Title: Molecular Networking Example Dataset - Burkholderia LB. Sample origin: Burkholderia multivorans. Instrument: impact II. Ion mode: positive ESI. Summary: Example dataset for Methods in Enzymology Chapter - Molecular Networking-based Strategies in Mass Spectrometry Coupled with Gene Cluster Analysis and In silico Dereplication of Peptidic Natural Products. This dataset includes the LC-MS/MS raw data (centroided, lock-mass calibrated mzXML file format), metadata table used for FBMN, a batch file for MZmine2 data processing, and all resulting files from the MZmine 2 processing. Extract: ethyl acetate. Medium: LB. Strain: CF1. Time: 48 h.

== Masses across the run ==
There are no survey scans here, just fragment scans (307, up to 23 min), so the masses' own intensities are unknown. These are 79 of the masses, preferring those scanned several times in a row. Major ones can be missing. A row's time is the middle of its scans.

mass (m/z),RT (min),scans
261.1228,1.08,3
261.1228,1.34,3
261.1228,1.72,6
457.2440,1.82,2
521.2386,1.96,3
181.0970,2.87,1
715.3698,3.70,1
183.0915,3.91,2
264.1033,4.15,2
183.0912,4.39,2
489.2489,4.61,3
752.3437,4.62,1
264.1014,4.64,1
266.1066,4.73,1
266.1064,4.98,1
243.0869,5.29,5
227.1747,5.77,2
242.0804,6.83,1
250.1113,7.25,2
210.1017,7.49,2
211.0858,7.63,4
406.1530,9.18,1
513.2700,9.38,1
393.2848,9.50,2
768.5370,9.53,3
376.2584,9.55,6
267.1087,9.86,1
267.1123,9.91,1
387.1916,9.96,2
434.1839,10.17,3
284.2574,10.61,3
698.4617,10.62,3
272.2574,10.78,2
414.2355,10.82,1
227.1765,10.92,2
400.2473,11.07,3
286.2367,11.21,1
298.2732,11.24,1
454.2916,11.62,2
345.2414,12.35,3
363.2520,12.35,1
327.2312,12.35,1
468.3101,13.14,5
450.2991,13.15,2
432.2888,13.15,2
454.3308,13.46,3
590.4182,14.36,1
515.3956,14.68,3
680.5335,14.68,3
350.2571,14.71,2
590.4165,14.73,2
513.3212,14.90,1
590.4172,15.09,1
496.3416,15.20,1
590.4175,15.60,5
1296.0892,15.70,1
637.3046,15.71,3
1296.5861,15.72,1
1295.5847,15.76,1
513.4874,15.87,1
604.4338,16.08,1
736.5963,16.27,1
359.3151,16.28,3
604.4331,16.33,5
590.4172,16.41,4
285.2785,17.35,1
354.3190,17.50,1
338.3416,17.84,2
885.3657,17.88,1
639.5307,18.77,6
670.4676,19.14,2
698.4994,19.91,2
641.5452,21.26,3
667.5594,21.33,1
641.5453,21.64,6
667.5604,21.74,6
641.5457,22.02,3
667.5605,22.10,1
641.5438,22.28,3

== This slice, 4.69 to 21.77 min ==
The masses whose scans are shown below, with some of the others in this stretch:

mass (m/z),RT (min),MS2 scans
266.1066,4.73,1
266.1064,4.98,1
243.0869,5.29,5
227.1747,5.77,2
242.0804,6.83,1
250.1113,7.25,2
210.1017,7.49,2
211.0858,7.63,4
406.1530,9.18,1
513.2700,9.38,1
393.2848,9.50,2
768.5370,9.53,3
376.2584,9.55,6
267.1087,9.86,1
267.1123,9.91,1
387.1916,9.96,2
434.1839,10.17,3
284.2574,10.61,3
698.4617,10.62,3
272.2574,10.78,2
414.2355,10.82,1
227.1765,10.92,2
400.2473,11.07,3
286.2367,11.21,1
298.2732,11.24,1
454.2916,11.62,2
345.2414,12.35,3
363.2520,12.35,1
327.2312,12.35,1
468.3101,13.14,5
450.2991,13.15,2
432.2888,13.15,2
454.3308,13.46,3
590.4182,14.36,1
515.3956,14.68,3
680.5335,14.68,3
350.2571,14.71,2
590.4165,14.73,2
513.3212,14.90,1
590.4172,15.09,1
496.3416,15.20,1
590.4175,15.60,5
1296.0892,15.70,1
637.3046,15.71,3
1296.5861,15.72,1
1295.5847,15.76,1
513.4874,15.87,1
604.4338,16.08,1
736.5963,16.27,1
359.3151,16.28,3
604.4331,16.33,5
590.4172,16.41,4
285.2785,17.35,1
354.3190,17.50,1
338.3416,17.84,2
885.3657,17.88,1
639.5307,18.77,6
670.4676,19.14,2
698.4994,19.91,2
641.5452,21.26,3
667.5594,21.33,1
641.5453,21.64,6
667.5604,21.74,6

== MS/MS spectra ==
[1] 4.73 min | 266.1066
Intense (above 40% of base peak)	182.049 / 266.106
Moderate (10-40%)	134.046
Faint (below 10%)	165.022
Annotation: [M+H]+ of C11H15N5OS, probably CSc1nc(NCC=C(C)CO)c2[nH]cnc2n1. Confidence 0.73.
Chance of each structure for C11H15N5OS [M+H]+: CSc1nc(NCC=C(C)CO)c2[nH]cnc2n1, p=73%; none of these, p=27%
Peak formulas, by exact mass: 266.106 = C11H16N5OS+ precursor; 182.049 = C6H8N5S+ (*Nc1nc(SC)nc2nc[nH]c12); 165.022 = C6H5N4S+ (*c1nc(SC)nc2nc[nH]c12); 134.046 = C5H4N5+

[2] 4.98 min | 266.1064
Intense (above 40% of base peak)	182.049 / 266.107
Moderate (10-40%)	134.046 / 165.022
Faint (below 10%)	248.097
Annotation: [M+H]+ of C11H15N5OS, probably CSc1nc(NCC=C(C)CO)c2[nH]cnc2n1. Confidence 0.79. Likely class: Imidazopyrimidines.
Chance of each structure for C11H15N5OS [M+H]+: CSc1nc(NCC=C(C)CO)c2[nH]cnc2n1, p=79%; none of these, p=21%
Peak formulas, by exact mass: 266.107 = C11H16N5OS+ precursor; 248.097 = C11H14N5S+ (loss of H2O); 182.049 = C6H8N5S+ (*Nc1nc(SC)nc2nc[nH]c12); 165.022 = C6H5N4S+ (*c1nc(SC)nc2nc[nH]c12); 134.046 = C5H4N5+

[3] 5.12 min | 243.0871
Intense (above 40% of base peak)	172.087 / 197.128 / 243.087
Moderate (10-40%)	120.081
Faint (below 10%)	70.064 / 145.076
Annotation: Tentative composition C12H11N4O2+.

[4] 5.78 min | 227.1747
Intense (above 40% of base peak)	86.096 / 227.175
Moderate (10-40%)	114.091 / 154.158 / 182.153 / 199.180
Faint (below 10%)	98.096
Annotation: [M+H]+ of C12H22N2O2; a weak lead is Cyclo(L-leucyl-leucyl), CC(C)CC1NC(=O)C(CC(C)C)NC1=O or something close to it. Confidence 0.51. Likely class: Carboxylic acids and derivatives.
Peak formulas, by exact mass: 227.175 = C12H23N2O2+ precursor; 199.180 = C11H23N2O+ (loss of CO); 182.153 = C11H20NO+ (loss of CH3NO); 154.158 = C10H20N+ (loss of C2H3NO2); 114.091 = C6H12NO+; 98.096 = C6H12N+; 86.096 = C5H12N+

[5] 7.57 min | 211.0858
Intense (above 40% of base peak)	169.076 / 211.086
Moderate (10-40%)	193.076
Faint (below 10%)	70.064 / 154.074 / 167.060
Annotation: [M+H]+ of C13H10N2O, probably 1-acetyl beta carboline, CC(=O)c1nccc2c1[nH]c1ccccc12. Confidence 0.73.
Chance of each structure for C13H10N2O [M+H]+: 1-acetyl beta carboline, CC(=O)c1nccc2c1[nH]c1ccccc12, p=73%; 1-(3H-benzo[e]benzimidazol-2-yl)ethanone, CC(=O)c1nc2c(ccc3ccccc32)[nH]1, p=5%; none of these, p=22%
Peak formulas, by exact mass: 211.086 = C13H11N2O+ precursor; 193.076 = C13H9N2+ (loss of H2O); 169.076 = C11H9N2+ (loss of C2H2O); 167.060 = C11H7N2+ (loss of C2H4O)

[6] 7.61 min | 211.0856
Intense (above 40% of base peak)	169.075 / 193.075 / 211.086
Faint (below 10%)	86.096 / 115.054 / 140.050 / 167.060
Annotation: [M+H]+ of C13H10N2O, probably 1-acetyl beta carboline, CC(=O)c1nccc2c1[nH]c1ccccc12. Confidence 0.74.
Chance of each structure for C13H10N2O [M+H]+: 1-acetyl beta carboline, CC(=O)c1nccc2c1[nH]c1ccccc12, p=74%; 1-(3H-benzo[e]benzimidazol-2-yl)ethanone, CC(=O)c1nc2c(ccc3ccccc32)[nH]1, p=5%; none of these, p=21%
Peak formulas, by exact mass: 211.086 = C13H11N2O+ precursor; 193.075 = C13H9N2+ (loss of H2O); 169.075 = C11H9N2+ (loss of C2H2O); 167.060 = C11H7N2+ (loss of C2H4O); 115.054 = C9H7+ (loss of C4H4N2O)

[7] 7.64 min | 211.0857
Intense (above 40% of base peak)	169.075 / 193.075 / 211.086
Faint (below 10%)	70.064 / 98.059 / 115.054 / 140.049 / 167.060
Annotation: [M+H]+ of C13H10N2O, probably 1-acetyl beta carboline, CC(=O)c1nccc2c1[nH]c1ccccc12. Confidence 0.74.
Chance of each structure for C13H10N2O [M+H]+: 1-acetyl beta carboline, CC(=O)c1nccc2c1[nH]c1ccccc12, p=74%; 1-(3H-benzo[e]benzimidazol-2-yl)ethanone, CC(=O)c1nc2c(ccc3ccccc32)[nH]1, p=5%; none of these, p=21%
Peak formulas, by exact mass: 211.086 = C13H11N2O+ precursor; 193.075 = C13H9N2+ (loss of H2O); 169.075 = C11H9N2+ (loss of C2H2O); 167.060 = C11H7N2+ (loss of C2H4O); 140.049 = C10H6N+ (loss of C3H5NO); 115.054 = C9H7+ (loss of C4H4N2O)

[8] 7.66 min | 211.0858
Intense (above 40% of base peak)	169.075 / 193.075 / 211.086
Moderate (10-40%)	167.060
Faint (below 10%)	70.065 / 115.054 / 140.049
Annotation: [M+H]+ of C13H10N2O, probably 1-acetyl beta carboline, CC(=O)c1nccc2c1[nH]c1ccccc12. Confidence 0.74.
Chance of each structure for C13H10N2O [M+H]+: 1-acetyl beta carboline, CC(=O)c1nccc2c1[nH]c1ccccc12, p=74%; 1-(3H-benzo[e]benzimidazol-2-yl)ethanone, CC(=O)c1nc2c(ccc3ccccc32)[nH]1, p=5%; none of these, p=21%
Peak formulas, by exact mass: 211.086 = C13H11N2O+ precursor; 193.075 = C13H9N2+ (loss of H2O); 169.075 = C11H9N2+ (loss of C2H2O); 167.060 = C11H7N2+ (loss of C2H4O); 115.054 = C9H7+ (loss of C4H4N2O)

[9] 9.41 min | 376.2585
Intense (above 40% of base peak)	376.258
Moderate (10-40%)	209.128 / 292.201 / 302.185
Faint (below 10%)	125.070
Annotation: [M+H]+ of C21H33N3O3, probably CC(C)(C)C(=O)Nc1cc(NC(=O)C(C)(C)C)cc(NC(=O)C(C)(C)C)c1. Confidence 0.72. Likely class: Benzene and substituted derivatives.
Chance of each structure for C21H33N3O3 [M+H]+: CC(C)(C)C(=O)Nc1cc(NC(=O)C(C)(C)C)cc(NC(=O)C(C)(C)C)c1, p=72%; none of these, p=28%
Peak formulas, by exact mass: 376.258 = C21H34N3O3+ precursor; 302.185 = C17H24N3O2+ (loss of C4H10O); 292.201 = C16H26N3O2+ (*Nc1cc(NC(=O)C(C)(C)C)cc(NC(=O)C(C)(C)C)c1); 209.128 = C11H17N2O2+; 125.070 = C6H9N2O+

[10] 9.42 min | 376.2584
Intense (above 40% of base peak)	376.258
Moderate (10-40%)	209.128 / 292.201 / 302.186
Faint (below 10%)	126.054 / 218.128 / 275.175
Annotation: Tentatively CC(C)(C)C(=O)Nc1cc(NC(=O)C(C)(C)C)cc(NC(=O)C(C)(C)C)c1 (C21H33N3O3, [M+H]+). Confidence 0.68. Likely class: Benzene and substituted derivatives.
Chance of each structure for C21H33N3O3 [M+H]+: CC(C)(C)C(=O)Nc1cc(NC(=O)C(C)(C)C)cc(NC(=O)C(C)(C)C)c1, p=68%; none of these, p=32%
Peak formulas, by exact mass: 376.258 = C21H34N3O3+ precursor; 302.186 = C17H24N3O2+ (loss of C4H10O); 292.201 = C16H26N3O2+ (loss of C5H8O); 275.175 = C16H23N2O2+; 218.128 = C12H16N3O+; 209.128 = C11H17N2O2+; 126.054 = C6H8NO2+

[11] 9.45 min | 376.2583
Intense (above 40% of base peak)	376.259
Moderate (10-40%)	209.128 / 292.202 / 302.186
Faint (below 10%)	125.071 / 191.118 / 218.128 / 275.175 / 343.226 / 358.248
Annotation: Tentatively CC(C)(C)C(=O)Nc1cc(NC(=O)C(C)(C)C)cc(NC(=O)C(C)(C)C)c1 (C21H33N3O3, [M+H]+). Confidence 0.69. Likely class: Benzene and substituted derivatives.
Chance of each structure for C21H33N3O3 [M+H]+: CC(C)(C)C(=O)Nc1cc(NC(=O)C(C)(C)C)cc(NC(=O)C(C)(C)C)c1, p=69%; none of these, p=31%
Peak formulas, by exact mass: 376.259 = C21H34N3O3+ precursor; 302.186 = C17H24N3O2+ (loss of C4H10O); 292.202 = C16H26N3O2+ (loss of C5H8O); 275.175 = C16H23N2O2+; 218.128 = C12H16N3O+; 209.128 = C11H17N2O2+; 191.118 = C11H15N2O+; 125.071 = C6H9N2O+

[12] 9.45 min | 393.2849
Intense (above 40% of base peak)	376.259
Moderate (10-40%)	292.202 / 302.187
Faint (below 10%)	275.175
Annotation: Elutes with scan 9, and the two masses fit one molecule, C21H33N3O3, as [M+H]+ there and [M+NH4]+ here. Tentatively CC(C)(C)C(=O)Nc1cc(NC(=O)C(C)(C)C)cc(NC(=O)C(C)(C)C)c1 (C21H33N3O3, [M+NH4]+). Confidence 0.65.
Chance of each structure for C21H33N3O3 [M+NH4]+: CC(C)(C)C(=O)Nc1cc(NC(=O)C(C)(C)C)cc(NC(=O)C(C)(C)C)c1, p=65%; none of these, p=35%
Peak formulas, by exact mass: 376.259 = C21H34N3O3+ (loss of NH3); 292.202 = C16H26N3O2+; 275.175 = C16H23N2O2+

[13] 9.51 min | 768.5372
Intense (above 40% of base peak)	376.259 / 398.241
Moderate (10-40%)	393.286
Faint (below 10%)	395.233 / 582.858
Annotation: Comes out with scan 9, and together they fit one molecule, C21H33N3O3, as [M+H]+ there and [2M+NH4]+ here. The ion is then C42H70N7O6+.

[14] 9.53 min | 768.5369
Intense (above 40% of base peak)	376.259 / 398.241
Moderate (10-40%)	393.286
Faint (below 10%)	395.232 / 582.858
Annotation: Comes out with scan 9, and together they fit one molecule, C21H33N3O3, as [M+H]+ there and [2M+NH4]+ here. The ion is then C42H70N7O6+.

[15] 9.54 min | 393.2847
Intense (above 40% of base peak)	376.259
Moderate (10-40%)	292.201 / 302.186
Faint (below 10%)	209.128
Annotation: Comes out with scan 9, and the two masses fit one molecule, C21H33N3O3, as [M+H]+ there and [M+NH4]+ here. Tentatively CC(C)(C)C(=O)Nc1cc(NC(=O)C(C)(C)C)cc(NC(=O)C(C)(C)C)c1 (C21H33N3O3, [M+NH4]+). Confidence 0.65. Likely class: Benzene and substituted derivatives.
Chance of each structure for C21H33N3O3 [M+NH4]+: CC(C)(C)C(=O)Nc1cc(NC(=O)C(C)(C)C)cc(NC(=O)C(C)(C)C)c1, p=65%; N-[3,5-bis(2-methylbutanoylamino)phenyl]-2-methylbutanamide, CCC(C)C(=O)Nc1cc(NC(=O)C(C)CC)cc(NC(=O)C(C)CC)c1, p=5%; none of these, p=30%
Peak formulas, by exact mass: 376.259 = C21H34N3O3+ (loss of NH3); 292.201 = C16H26N3O2+; 209.128 = C11H17N2O2+

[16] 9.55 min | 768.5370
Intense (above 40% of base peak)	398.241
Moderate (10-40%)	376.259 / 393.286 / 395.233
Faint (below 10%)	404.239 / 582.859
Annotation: Comes out with scan 9, and the two masses fit one molecule, C21H33N3O3, as [M+H]+ there and [2M+NH4]+ here. That would make the ion C42H70N7O6+.

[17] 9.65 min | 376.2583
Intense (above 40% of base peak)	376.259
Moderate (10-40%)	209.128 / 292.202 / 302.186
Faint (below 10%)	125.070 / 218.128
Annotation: Tentatively CC(C)(C)C(=O)Nc1cc(NC(=O)C(C)(C)C)cc(NC(=O)C(C)(C)C)c1 (C21H33N3O3, [M+H]+). Confidence 0.68.
Chance of each structure for C21H33N3O3 [M+H]+: CC(C)(C)C(=O)Nc1cc(NC(=O)C(C)(C)C)cc(NC(=O)C(C)(C)C)c1, p=68%; N-[3,5-bis(2-methylbutanoylamino)phenyl]-2-methylbutanamide, CCC(C)C(=O)Nc1cc(NC(=O)C(C)CC)cc(NC(=O)C(C)CC)c1, p=6%; N-[3,5-bis(3-methylbutanoylamino)phenyl]-3-methylbutanamide, CC(C)CC(=O)Nc1cc(NC(=O)CC(C)C)cc(NC(=O)CC(C)C)c1, p=3%; none of these, p=23%
Peak formulas, by exact mass: 376.259 = C21H34N3O3+ precursor; 302.186 = C17H24N3O2+ (loss of C4H10O); 292.202 = C16H26N3O2+ (loss of C5H8O); 218.128 = C12H16N3O+; 209.128 = C11H17N2O2+; 125.070 = C6H9N2O+

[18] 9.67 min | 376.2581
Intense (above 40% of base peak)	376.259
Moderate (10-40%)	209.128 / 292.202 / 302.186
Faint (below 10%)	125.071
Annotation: [M+H]+ of C21H33N3O3, probably CC(C)(C)C(=O)Nc1cc(NC(=O)C(C)(C)C)cc(NC(=O)C(C)(C)C)c1. Confidence 0.72. Likely class: Benzene and substituted derivatives.
Chance of each structure for C21H33N3O3 [M+H]+: CC(C)(C)C(=O)Nc1cc(NC(=O)C(C)(C)C)cc(NC(=O)C(C)(C)C)c1, p=72%; none of these, p=28%
Peak formulas, by exact mass: 376.259 = C21H34N3O3+ precursor; 302.186 = C17H24N3O2+ (loss of C4H10O); 292.202 = C16H26N3O2+ (*Nc1cc(NC(=O)C(C)(C)C)cc(NC(=O)C(C)(C)C)c1); 209.128 = C11H17N2O2+; 125.071 = C6H9N2O+

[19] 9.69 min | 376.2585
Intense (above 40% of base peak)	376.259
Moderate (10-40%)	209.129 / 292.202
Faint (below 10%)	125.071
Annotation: Tentatively CC(C)(C)C(=O)Nc1cc(NC(=O)C(C)(C)C)cc(NC(=O)C(C)(C)C)c1 (C21H33N3O3, [M+H]+). Confidence 0.70. Likely class: Benzene and substituted derivatives.
Chance of each structure for C21H33N3O3 [M+H]+: CC(C)(C)C(=O)Nc1cc(NC(=O)C(C)(C)C)cc(NC(=O)C(C)(C)C)c1, p=70%; none of these, p=30%
Peak formulas, by exact mass: 376.259 = C21H34N3O3+ precursor; 292.202 = C16H26N3O2+ (loss of C5H8O); 209.129 = C11H17N2O2+; 125.071 = C6H9N2O+

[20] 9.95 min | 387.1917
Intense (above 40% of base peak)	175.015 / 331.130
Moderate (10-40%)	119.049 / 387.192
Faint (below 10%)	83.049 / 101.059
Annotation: Tentative composition C21H27N2O5+. A better scan would help confirm this. Confidence 0.74.
Peak formulas, by exact mass: 387.192 = C21H27N2O5+ precursor; 331.130 = C17H19N2O5+ (loss of C4H8); 119.049 = C8H7O+; 83.049 = C5H7O+

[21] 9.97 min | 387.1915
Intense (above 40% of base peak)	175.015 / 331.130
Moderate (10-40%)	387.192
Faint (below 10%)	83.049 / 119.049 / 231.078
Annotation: Tentative composition C21H27N2O5+. Confidence 0.75.
Peak formulas, by exact mass: 387.192 = C21H27N2O5+ precursor; 331.130 = C17H19N2O5+ (loss of C4H8); 231.078 = C12H11N2O3+; 119.049 = C8H7O+; 83.049 = C5H7O+

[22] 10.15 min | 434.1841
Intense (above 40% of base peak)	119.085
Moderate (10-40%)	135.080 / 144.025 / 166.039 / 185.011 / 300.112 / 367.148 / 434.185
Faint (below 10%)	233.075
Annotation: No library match. No confident formula.

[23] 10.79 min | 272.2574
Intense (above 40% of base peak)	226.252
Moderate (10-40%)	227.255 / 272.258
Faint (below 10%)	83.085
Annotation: [M+H]+ of C16H33NO2; a weak lead is 2-aminohexadecanoic acid, CCCCCCCCCCCCCCC(N)C(=O)O or something close to it. Confidence 0.53. Likely class: Carboxylic acids and derivatives.
Peak formulas, by exact mass: 272.258 = C16H34NO2+ precursor; 226.252 = C15H32N+ (loss of CH2O2); 83.085 = C6H11+

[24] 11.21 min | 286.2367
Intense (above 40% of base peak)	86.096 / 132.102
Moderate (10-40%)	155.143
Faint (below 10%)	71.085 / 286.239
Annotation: [M+H]+ of C16H31NO3; a weak lead is 2-(decanoylamino)hexanoic acid, CCCCCCCCCC(=O)NC(CCCC)C(=O)O or something close to it. Confidence 0.51. Likely class: Carboxylic acids and derivatives.
Peak formulas, by exact mass: 286.239 = C16H32NO3+ precursor; 155.143 = C10H19O+; 132.102 = C6H14NO2+; 86.096 = C5H12N+

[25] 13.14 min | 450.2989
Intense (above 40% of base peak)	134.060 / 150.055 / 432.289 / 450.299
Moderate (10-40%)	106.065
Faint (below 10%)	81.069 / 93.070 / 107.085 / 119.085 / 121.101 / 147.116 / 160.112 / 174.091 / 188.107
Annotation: Tentative composition C29H40NO3+. Confidence 0.70.
Peak formulas, by exact mass: 450.299 = C29H40NO3+ precursor; 432.289 = C29H38NO2+ (loss of H2O); 188.107 = C12H14NO+; 174.091 = C11H12NO+; 160.112 = C11H14N+; 150.055 = C8H8NO2+; 147.116 = C11H15+; 134.060 = C8H8NO+; 121.101 = C9H13+; 119.085 = C9H11+; 107.085 = C8H11+; 106.065 = C7H8N+; 93.070 = C7H9+; 81.069 = C6H9+

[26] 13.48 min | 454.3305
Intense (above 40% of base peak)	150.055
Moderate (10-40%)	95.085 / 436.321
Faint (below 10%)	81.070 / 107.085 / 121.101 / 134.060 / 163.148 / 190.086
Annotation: Ion C29H44NO3+, likely [M+H]+ of C29H43NO3; structure open. Confidence 0.90. Likely class: Prenol lipids.
Peak formulas, by exact mass: 436.321 = C29H42NO2+ (loss of H2O); 190.086 = C11H12NO2+; 150.055 = C8H8NO2+; 134.060 = C8H8NO+; 107.085 = C8H11+; 95.085 = C7H11+; 81.070 = C6H9+

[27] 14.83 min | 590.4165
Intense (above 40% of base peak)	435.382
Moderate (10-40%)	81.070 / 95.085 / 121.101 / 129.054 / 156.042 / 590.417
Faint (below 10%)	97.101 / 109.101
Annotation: Ion C31H61NO7P+, likely [M+H]+ of C31H60NO7P; structure open. Confidence 0.82. Likely class: Glycerophospholipids.
Chance of each structure for C31H60NO7P [M+H]+: CCCCCC=CCC=CCCCCCCCCCCCCOCC(COP(=O)(O)OCCNC)OC(=O)CC (in silico), p=12%; none of these, p=88%
Peak formulas, by exact mass: 590.417 = C31H61NO7P+ precursor; 435.382 = C28H51O3+; 156.042 = C3H11NO4P+; 129.054 = C6H9O3+; 121.101 = C9H13+; 109.101 = C8H13+; 97.101 = C7H13+; 95.085 = C7H11+; 81.070 = C6H9+

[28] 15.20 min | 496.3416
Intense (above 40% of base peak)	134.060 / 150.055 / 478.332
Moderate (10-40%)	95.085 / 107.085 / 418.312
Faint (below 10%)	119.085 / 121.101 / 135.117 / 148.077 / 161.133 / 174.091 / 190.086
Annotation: Tentative composition C31H46NO4+. Confidence 0.69.
Peak formulas, by exact mass: 478.332 = C31H44NO3+ (loss of H2O); 418.312 = C29H40NO+ (loss of C2H6O3); 190.086 = C11H12NO2+; 174.091 = C11H12NO+; 161.133 = C12H17+; 150.055 = C8H8NO2+; 148.077 = C9H10NO+; 135.117 = C10H15+; 134.060 = C8H8NO+; 121.101 = C9H13+; 119.085 = C9H11+; 107.085 = C8H11+; 95.085 = C7H11+

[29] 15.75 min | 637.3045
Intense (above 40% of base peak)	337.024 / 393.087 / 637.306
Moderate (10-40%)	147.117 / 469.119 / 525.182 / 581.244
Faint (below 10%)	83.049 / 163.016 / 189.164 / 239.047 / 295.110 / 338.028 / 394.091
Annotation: Tentative composition C33H51O8P2+. Confidence 0.58.
Chance of each structure for C33H50O8P2 [M+H]+: CC(C)(C)c1ccc(OP2(=O)OCC3(CO2)COP(=O)(Oc2ccc(C(C)(C)C)cc2C(C)(C)C)OC3)c(C(C)(C)C)c1, p=47%; none of these, p=53%
Peak formulas, by exact mass: 637.306 = C33H51O8P2+ precursor; 581.244 = C29H43O8P2+ (loss of C4H8); 525.182 = C25H35O8P2+; 469.119 = C21H27O8P2+; 393.087 = C15H23O8P2+; 163.016 = C5H8O4P+; 147.117 = C11H15+; 83.049 = C5H7O+

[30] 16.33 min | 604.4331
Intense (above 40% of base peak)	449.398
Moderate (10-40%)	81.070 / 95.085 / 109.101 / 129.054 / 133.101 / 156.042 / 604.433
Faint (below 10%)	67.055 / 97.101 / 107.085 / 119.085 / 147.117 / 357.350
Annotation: Ion C32H63NO7P+, likely [M+H]+ of C32H62NO7P; structure open. Confidence 0.81.
Chance of each structure for C32H62NO7P [M+H]+: CCCCCCCCCCCCCCCCC=CCCC=CCCCC(=O)OCC(O)COP(=O)(O)OCCNC (in silico), p=18%; none of these, p=82%
Peak formulas, by exact mass: 604.433 = C32H63NO7P+ precursor; 449.398 = C29H53O3+; 357.350 = C26H45+; 147.117 = C11H15+; 133.101 = C10H13+; 129.054 = C6H9O3+; 119.085 = C9H11+; 109.101 = C8H13+; 107.085 = C8H11+; 97.101 = C7H13+; 95.085 = C7H11+; 81.070 = C6H9+; 67.055 = C5H7+

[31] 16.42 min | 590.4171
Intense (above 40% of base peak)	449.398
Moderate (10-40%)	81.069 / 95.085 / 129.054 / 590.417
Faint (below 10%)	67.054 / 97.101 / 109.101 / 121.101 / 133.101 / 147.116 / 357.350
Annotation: Tentative composition C31H61NO7P+. Confidence 0.84. Likely class: Glycerophospholipids.
Peak formulas, by exact mass: 590.417 = C31H61NO7P+ precursor; 449.398 = C29H53O3+; 357.350 = C26H45+; 147.116 = C11H15+; 133.101 = C10H13+; 129.054 = C6H9O3+; 121.101 = C9H13+; 109.101 = C8H13+; 97.101 = C7H13+; 95.085 = C7H11+; 81.069 = C6H9+

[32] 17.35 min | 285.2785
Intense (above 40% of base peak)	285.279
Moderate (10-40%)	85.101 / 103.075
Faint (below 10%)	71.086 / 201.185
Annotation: Ion C18H37O2+, likely [M+H]+ of C18H36O2; structure open. Confidence 0.85. Likely class: Fatty Acyls.
Chance of each structure for C18H36O2 [M+H]+: Palmityl acetate, CCCCCCCCCCCCCCCCOC(C)=O, p=31%; tridecyl 2-methylbutanoate, CCCCCCCCCCCCCOC(=O)C(C)CC, p=12%; ethyl hexadecanoate, CCCCCCCCCCCCCCCC(=O)OCC, p=4%; none of these, p=53%
Peak formulas, by exact mass: 285.279 = C18H37O2+ precursor; 201.185 = C12H25O2+ (loss of C6H12); 103.075 = C5H11O2+; 85.101 = C6H13+; 71.086 = C5H11+

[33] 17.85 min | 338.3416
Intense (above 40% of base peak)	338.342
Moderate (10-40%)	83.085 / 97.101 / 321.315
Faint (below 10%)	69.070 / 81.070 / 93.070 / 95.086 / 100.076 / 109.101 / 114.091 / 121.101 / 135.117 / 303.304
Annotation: Ion C22H44NO+, likely [M+H]+ of C22H43NO; structure open. Confidence 0.95.
Peak formulas, by exact mass: 338.342 = C22H44NO+ precursor; 321.315 = C22H41O+ (loss of NH3); 303.304 = C22H39+ (loss of H2O + NH3); 135.117 = C10H15+; 121.101 = C9H13+; 114.091 = C6H12NO+; 109.101 = C8H13+; 100.076 = C5H10NO+; 97.101 = C7H13+; 95.086 = C7H11+; 93.070 = C7H9+; 83.085 = C6H11+; 81.070 = C6H9+; 69.070 = C5H9+

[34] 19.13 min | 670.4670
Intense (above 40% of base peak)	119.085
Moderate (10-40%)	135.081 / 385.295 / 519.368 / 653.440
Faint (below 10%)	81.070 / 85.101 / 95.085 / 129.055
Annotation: Tentative composition C40H64NO7+. Confidence 0.70.
Chance of each structure for C40H60O7 [M+NH4]+: CCCCCCCCCCCCCCCC(=O)OCC(O)C1OC(c2ccc(C)c(C)c2)OC2COC(c3ccc(C)c(C)c3)OC21 (in silico), p=11%; CCCCCCCCCCCCCCCC(=O)OC(CO)C1OC(c2ccc(C)c(C)c2)OC2COC(c3ccc(C)c(C)c3)OC21 (in silico), p=3%; none of these, p=86%
Peak formulas, by exact mass: 653.440 = C40H61O7+ (loss of NH3); 519.368 = C31H51O6+; 385.295 = C22H41O5+; 135.081 = C9H11O+; 129.055 = C6H9O3+; 119.085 = C9H11+; 95.085 = C7H11+; 85.101 = C6H13+

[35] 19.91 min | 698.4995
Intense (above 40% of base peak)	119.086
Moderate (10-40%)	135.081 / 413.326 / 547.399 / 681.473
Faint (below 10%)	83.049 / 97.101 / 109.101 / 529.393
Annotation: Tentative composition C42H68NO7+. Confidence 0.64.
Chance of each structure for C42H64O7 [M+NH4]+: CCCCCCCCCCCCCCCCCC(=O)OCC(O)C1OC(c2ccc(C)c(C)c2)OC2COC(c3ccc(C)c(C)c3)OC21, p=33%; none of these, p=67%
Peak formulas, by exact mass: 681.473 = C42H65O7+ (loss of NH3); 547.399 = C33H55O6+; 529.393 = C33H53O5+; 413.326 = C24H45O5+; 135.081 = C9H11O+; 119.086 = C9H11+; 109.101 = C8H13+; 97.101 = C7H13+

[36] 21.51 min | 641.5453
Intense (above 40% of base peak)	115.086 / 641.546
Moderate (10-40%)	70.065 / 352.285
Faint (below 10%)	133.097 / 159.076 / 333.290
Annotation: Ion C37H73N2O6+, likely [M+H]+ of C37H72N2O6; structure open. Confidence 0.82. Likely class: Carboxylic acids and derivatives.
Peak formulas, by exact mass: 641.546 = C37H73N2O6+ precursor; 352.285 = C21H38NO3+; 333.290 = C21H37N2O+; 159.076 = C6H11N2O3+; 133.097 = C5H13N2O2+; 115.086 = C5H11N2O+; 70.065 = C4H8N+

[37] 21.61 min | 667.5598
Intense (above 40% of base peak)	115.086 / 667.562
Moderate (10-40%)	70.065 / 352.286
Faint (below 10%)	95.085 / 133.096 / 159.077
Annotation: Tentative composition C39H75N2O6+. Confidence 0.67. Likely class: Carboxylic acids and derivatives.
Peak formulas, by exact mass: 667.562 = C39H75N2O6+ precursor; 159.077 = C6H11N2O3+; 133.096 = C5H13N2O2+; 115.086 = C5H11N2O+; 70.065 = C4H8N+

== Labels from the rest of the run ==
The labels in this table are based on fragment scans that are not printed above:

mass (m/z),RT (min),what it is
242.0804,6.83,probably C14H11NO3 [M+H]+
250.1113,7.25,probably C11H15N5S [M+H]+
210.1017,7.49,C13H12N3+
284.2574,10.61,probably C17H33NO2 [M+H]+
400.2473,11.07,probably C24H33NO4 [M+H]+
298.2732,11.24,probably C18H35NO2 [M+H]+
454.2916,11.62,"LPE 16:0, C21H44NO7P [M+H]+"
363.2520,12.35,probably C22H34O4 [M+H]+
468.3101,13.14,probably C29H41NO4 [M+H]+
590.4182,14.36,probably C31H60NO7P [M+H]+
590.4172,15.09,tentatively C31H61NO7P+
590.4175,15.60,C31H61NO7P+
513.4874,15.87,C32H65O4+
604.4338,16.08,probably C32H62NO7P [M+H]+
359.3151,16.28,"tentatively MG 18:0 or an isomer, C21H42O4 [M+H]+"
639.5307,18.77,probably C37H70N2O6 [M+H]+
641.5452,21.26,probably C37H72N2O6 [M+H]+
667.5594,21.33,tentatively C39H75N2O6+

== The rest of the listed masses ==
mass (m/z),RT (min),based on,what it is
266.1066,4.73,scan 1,"likely CSc1nc(NCC=C(C)CO)c2[nH]cnc2n1, C11H15N5OS [M+H]+"
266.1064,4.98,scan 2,"likely CSc1nc(NCC=C(C)CO)c2[nH]cnc2n1, C11H15N5OS [M+H]+"
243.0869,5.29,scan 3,tentatively C12H11N4O2+
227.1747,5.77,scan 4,"tentatively Cyclo(L-leucyl-leucyl) or an isomer, C12H22N2O2 [M+H]+"
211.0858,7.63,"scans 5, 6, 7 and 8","likely 1-acetyl beta carboline, C13H10N2O [M+H]+"
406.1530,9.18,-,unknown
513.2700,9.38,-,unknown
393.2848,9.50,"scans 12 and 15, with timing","probably [M+NH4]+ of the molecule that gives 376.2584 (C21H33N3O3), usually a lab contaminant"
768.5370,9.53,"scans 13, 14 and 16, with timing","probably [2M+NH4]+ of the molecule that gives 376.2584 (C21H33N3O3), usually a lab contaminant"
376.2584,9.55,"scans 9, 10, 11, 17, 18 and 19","likely CC(C)(C)C(=O)Nc1cc(NC(=O)C(C)(C)C)cc(NC(=O)C(C)(C)C)c1, C21H33N3O3 [M+H]+, usually a lab contaminant"
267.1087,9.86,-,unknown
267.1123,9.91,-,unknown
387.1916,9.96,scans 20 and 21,tentatively C21H27N2O5+
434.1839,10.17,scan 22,unknown
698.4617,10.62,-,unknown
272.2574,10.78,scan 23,"tentatively 2-aminohexadecanoic acid or an isomer, C16H33NO2 [M+H]+"
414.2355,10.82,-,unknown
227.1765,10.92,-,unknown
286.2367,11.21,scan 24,"tentatively 2-(decanoylamino)hexanoic acid or an isomer, C16H31NO3 [M+H]+"
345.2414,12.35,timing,probably [M+H-H2O]+ of the molecule that gives 363.2520 (C22H34O4)
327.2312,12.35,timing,probably [M+H-2H2O]+ of the molecule that gives 363.2520 (C22H34O4)
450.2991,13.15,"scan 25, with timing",probably [M+H-H2O]+ of the molecule that gives 468.3101 (C29H41NO4)
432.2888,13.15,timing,probably [M+H-2H2O]+ of the molecule that gives 468.3101 (C29H41NO4)
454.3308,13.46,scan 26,probably C29H43NO3 [M+H]+
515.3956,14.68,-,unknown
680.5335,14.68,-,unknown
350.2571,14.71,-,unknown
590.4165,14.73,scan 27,probably C31H60NO7P [M+H]+
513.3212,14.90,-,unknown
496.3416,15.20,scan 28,tentatively C31H46NO4+
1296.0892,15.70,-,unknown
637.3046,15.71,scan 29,tentatively C33H51O8P2+
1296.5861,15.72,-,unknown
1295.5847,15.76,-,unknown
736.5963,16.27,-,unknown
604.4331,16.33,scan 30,probably C32H62NO7P [M+H]+
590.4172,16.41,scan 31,tentatively C31H61NO7P+
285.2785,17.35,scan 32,probably C18H36O2 [M+H]+
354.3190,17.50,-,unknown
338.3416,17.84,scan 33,probably C22H43NO [M+H]+
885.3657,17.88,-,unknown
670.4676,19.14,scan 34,tentatively C40H64NO7+
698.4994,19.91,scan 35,tentatively C42H68NO7+
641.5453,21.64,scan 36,probably C37H72N2O6 [M+H]+
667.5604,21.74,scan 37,tentatively C39H75N2O6+

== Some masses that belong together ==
- At 9.55 min, 3 masses probably come from one molecule, likely CC(C)(C)C(=O)Nc1cc(NC(=O)C(C)(C)C)cc(NC(=O)C(C)(C)C)c1 (C21H33N3O3), usually a lab contaminant: 376.2584 [M+H]+, 393.2848 [M+NH4]+ and 768.5370 [2M+NH4]+.
- At 12.35 min, 3 masses probably come from one molecule, C22H34O4: 363.2520 [M+H]+, 345.2414 [M+H-H2O]+ and 327.2312 [M+H-2H2O]+.
- At 13.14 min, 3 masses probably come from one molecule, C29H41NO4: 468.3101 [M+H]+, 450.2991 [M+H-H2O]+ and 432.2888 [M+H-2H2O]+.